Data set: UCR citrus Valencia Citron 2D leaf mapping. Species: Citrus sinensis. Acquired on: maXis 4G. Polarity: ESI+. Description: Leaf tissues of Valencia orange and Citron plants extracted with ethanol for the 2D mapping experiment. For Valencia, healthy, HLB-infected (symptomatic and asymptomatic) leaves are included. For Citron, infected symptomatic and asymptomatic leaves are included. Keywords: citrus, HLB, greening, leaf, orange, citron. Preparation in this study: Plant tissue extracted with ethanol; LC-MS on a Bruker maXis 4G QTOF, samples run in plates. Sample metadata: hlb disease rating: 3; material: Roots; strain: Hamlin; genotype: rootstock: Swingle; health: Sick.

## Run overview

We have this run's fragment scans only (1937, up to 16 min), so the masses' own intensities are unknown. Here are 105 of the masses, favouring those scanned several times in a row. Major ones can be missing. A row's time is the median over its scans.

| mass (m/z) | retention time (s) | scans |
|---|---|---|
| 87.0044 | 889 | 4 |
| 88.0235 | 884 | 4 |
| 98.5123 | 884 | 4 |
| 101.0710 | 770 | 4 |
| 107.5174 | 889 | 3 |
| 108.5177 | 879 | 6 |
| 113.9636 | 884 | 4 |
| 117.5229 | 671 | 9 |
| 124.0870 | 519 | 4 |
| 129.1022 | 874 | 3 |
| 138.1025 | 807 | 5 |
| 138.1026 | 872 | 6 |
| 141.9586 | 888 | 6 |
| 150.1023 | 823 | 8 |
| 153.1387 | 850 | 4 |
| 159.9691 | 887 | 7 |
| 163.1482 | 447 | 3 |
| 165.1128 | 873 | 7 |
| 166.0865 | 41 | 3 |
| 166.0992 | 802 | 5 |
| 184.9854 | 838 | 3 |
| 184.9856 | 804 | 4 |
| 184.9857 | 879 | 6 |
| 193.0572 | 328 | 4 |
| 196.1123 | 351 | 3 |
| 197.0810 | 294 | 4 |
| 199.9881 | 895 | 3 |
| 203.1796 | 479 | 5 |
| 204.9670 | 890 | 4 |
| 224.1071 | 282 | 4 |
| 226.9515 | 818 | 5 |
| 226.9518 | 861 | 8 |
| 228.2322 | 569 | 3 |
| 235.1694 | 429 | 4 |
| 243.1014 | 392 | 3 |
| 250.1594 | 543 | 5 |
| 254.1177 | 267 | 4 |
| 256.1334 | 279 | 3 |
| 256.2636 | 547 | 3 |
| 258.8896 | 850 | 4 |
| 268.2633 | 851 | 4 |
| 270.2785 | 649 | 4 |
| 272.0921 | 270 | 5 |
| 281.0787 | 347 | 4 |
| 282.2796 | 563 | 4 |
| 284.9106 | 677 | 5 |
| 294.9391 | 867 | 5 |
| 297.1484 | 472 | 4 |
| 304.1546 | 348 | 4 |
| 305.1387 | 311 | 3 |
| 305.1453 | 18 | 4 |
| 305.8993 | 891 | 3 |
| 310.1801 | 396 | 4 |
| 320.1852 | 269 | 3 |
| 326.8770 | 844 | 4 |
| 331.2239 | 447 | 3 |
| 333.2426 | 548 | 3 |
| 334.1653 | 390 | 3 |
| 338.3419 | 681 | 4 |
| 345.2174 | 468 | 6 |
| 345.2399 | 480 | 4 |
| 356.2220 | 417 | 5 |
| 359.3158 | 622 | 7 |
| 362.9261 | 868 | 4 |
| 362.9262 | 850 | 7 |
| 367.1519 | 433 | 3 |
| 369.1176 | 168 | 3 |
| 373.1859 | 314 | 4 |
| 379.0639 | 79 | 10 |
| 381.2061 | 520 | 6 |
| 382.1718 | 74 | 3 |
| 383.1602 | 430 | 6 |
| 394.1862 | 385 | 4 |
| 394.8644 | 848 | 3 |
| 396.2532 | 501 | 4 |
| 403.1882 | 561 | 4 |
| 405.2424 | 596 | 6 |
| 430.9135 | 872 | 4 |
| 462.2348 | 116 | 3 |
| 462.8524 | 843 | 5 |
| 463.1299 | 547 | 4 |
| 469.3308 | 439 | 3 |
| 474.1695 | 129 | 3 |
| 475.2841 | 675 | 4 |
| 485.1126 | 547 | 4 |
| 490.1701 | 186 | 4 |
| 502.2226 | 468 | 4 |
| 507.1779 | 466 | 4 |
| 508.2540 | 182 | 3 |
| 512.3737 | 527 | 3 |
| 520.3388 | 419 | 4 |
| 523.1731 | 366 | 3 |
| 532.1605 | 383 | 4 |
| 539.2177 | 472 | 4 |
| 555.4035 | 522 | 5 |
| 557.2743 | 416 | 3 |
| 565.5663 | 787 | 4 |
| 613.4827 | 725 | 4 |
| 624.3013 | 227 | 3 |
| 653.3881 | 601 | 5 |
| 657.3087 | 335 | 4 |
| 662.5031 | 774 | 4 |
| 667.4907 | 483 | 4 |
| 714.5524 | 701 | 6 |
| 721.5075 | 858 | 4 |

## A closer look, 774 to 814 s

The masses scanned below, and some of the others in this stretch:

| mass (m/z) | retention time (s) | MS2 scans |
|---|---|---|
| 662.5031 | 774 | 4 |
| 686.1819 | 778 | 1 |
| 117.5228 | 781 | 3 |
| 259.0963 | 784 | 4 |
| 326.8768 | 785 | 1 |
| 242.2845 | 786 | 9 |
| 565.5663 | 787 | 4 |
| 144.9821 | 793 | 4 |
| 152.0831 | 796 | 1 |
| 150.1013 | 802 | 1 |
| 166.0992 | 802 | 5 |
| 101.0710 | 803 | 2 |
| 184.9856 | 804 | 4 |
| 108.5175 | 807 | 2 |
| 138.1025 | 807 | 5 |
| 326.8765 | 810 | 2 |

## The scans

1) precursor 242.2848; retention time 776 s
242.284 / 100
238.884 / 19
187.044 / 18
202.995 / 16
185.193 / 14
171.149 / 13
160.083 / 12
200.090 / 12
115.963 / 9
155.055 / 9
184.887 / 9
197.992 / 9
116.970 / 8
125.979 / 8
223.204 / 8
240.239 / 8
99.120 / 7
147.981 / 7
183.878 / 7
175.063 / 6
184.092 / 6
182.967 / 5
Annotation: Tentative composition C16H36N+. This scan alone may not settle the call.

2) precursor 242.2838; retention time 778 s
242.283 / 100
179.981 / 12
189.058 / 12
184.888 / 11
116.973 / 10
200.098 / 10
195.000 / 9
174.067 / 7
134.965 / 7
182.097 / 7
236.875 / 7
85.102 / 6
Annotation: Tentative composition C16H36N+.

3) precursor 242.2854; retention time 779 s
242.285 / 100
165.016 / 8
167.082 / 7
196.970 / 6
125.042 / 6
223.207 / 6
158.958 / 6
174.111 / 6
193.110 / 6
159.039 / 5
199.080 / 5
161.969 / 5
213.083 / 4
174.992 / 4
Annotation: Tentative composition C16H36N+. This scan alone may not settle the call.

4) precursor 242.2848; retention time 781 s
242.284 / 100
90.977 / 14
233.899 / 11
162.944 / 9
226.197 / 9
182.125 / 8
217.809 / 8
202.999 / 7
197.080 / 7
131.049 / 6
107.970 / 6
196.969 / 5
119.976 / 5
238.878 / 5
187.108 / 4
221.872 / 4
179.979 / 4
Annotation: Tentative composition C16H36N+. This scan alone may not settle the call.

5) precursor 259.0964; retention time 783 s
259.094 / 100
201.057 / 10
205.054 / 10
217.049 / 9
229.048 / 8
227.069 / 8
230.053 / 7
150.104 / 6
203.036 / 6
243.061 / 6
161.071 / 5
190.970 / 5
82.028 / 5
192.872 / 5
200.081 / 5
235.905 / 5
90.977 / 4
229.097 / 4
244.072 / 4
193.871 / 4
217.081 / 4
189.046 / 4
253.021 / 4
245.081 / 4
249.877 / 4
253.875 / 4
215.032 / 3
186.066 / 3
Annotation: Tentative composition C15H15O4+.

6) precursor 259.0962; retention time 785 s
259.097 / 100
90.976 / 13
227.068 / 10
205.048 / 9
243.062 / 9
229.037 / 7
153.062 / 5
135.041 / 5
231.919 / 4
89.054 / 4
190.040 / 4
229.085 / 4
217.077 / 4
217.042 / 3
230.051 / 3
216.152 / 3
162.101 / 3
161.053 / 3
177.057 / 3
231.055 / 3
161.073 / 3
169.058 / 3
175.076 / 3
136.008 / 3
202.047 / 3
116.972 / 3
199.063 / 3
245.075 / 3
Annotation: The ion is C15H15O4+. This scan alone may not settle the call.

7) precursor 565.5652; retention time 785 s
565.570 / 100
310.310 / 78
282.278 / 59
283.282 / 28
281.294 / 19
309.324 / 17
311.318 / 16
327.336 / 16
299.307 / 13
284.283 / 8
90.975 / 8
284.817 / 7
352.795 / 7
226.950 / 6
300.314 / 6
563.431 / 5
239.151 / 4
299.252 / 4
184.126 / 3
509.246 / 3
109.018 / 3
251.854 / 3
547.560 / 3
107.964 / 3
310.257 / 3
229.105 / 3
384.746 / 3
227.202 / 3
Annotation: [M+H]+ of C36H72N2O2; probably N-[2-(hexadecanoylamino)ethyl]octadecanamide, CCCCCCCCCCCCCCCCCC(=O)NCCNC(=O)CCCCCCCCCCCCCCC or a near isomer.
Peaks:
565.570 precursor
327.336 C20H43N2O+
310.310 C20H40NO+
309.324 C20H41N2+
299.307 C18H39N2O+
282.278 C18H36NO+
281.294 C18H37N2+

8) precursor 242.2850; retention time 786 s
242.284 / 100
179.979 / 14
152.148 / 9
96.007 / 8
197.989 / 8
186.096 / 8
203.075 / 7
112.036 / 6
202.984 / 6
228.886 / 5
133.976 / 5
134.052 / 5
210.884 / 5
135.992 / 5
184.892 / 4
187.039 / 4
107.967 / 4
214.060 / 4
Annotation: Tentative composition C16H36N+. This scan alone may not settle the call.

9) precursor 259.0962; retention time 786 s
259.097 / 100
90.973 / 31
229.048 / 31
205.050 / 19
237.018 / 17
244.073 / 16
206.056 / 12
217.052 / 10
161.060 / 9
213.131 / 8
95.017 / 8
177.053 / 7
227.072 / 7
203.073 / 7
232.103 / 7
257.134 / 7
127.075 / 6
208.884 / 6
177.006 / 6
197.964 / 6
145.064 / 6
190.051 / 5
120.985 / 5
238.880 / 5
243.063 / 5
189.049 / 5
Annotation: Tentative composition C15H15O4+.

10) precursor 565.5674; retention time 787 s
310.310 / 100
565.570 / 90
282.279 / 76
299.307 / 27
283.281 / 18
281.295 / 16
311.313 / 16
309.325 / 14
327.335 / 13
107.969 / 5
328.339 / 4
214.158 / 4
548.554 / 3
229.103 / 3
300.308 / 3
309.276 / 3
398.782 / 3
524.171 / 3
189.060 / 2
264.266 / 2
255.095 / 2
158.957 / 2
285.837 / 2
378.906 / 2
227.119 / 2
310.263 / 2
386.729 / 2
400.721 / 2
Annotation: [M+H]+ of C36H72N2O2; probably N-[2-(hexadecanoylamino)ethyl]octadecanamide, CCCCCCCCCCCCCCCCCC(=O)NCCNC(=O)CCCCCCCCCCCCCCC or a near isomer.
Peaks:
565.570 precursor
327.335 C20H43N2O+
310.310 C20H40NO+
309.325 C20H41N2+
299.307 C18H39N2O+
282.279 C18H36NO+
281.295 C18H37N2+

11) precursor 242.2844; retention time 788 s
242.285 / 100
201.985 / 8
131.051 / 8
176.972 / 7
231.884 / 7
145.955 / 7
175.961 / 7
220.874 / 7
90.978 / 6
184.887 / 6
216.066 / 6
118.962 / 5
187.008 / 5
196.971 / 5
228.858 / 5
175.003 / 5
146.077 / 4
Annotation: Tentative composition C16H36N+.

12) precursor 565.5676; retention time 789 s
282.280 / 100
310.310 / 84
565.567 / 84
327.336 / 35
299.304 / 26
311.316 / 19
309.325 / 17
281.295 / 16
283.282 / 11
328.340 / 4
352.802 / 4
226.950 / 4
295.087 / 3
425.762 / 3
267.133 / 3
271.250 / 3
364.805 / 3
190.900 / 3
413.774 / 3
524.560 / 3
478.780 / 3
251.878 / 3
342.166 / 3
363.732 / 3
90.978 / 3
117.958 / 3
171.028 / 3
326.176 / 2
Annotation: [M+H]+ of C36H72N2O2; probably N-[2-(hexadecanoylamino)ethyl]octadecanamide, CCCCCCCCCCCCCCCCCC(=O)NCCNC(=O)CCCCCCCCCCCCCCC or a near isomer.
Peaks:
565.567 precursor
327.336 C20H43N2O+
310.310 C20H40NO+
309.325 C20H41N2+
299.304 C18H39N2O+
282.280 C18H36NO+
281.295 C18H37N2+

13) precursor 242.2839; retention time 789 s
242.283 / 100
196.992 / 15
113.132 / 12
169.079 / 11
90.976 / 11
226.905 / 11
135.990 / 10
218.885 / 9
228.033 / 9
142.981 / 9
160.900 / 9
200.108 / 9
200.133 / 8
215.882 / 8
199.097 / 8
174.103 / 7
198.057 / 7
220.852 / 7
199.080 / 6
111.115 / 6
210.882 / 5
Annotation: Tentative composition C16H36N+.

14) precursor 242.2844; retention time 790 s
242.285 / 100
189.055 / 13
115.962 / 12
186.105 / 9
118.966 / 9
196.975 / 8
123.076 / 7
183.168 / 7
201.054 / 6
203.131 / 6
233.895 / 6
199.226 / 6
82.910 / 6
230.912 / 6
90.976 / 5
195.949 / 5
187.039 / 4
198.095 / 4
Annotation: Tentative composition C16H36N+.

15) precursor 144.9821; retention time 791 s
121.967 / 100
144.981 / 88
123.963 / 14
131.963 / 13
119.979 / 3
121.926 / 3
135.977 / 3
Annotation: Likely inorganic or metal-containing ion.

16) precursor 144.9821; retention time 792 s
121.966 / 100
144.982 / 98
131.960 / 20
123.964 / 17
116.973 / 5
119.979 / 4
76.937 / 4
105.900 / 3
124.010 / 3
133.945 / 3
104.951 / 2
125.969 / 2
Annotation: Likely inorganic or metal-containing ion.

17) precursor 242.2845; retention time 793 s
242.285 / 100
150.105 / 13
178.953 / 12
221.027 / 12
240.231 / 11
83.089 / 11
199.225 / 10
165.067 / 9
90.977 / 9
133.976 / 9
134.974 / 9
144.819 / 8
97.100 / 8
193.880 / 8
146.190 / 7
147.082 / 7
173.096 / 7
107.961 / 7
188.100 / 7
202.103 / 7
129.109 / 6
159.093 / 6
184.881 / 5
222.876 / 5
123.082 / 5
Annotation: Tentative composition C16H36N+.

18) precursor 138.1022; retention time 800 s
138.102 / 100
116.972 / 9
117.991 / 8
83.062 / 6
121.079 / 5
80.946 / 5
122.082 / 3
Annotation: Tentative composition C7H12N3+.

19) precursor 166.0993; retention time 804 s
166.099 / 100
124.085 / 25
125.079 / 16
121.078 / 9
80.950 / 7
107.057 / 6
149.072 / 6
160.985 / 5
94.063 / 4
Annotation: Losses from the precursor: NH3 to 149.072, CH3NO to 121.078.

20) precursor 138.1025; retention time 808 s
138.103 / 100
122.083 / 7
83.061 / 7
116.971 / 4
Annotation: Ion C7H12N3+, likely [M+H]+ of C7H11N3; structure open.
Peaks:
138.103 precursor
83.061 C4H7N2+

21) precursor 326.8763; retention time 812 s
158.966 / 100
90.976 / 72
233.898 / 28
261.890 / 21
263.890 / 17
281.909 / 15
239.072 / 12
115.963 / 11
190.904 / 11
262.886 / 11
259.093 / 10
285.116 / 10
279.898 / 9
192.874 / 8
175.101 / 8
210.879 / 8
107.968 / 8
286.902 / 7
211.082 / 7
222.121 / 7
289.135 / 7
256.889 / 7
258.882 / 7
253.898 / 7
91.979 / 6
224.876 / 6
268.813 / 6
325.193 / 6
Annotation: Likely inorganic or metal-containing ion. This scan alone may not settle the call.

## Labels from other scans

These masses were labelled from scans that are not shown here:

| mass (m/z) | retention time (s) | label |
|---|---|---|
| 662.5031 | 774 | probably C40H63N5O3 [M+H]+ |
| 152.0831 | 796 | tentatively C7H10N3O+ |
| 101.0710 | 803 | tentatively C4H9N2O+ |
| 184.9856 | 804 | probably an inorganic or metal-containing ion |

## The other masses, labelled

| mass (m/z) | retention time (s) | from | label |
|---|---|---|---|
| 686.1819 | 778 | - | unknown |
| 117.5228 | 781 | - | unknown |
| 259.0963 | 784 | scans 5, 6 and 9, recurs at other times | tentatively C15H15O4+ (perhaps background, or a peak's tail) |
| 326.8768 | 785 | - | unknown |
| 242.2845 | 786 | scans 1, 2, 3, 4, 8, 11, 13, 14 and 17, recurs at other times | tentatively C16H36N+ (perhaps background, or a peak's tail) |
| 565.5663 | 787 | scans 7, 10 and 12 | likely N-[2-(hexadecanoylamino)ethyl]octadecanamide or an isomer, C36H72N2O2 [M+H]+, usually a lab contaminant |
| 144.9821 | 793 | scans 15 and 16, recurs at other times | probably an inorganic or metal-containing ion (perhaps background, or a peak's tail) |
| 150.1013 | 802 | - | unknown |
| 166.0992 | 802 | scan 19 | unknown |
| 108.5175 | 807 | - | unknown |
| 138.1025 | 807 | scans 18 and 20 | probably C7H11N3 [M+H]+ |
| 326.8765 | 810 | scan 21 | probably an inorganic or metal-containing ion |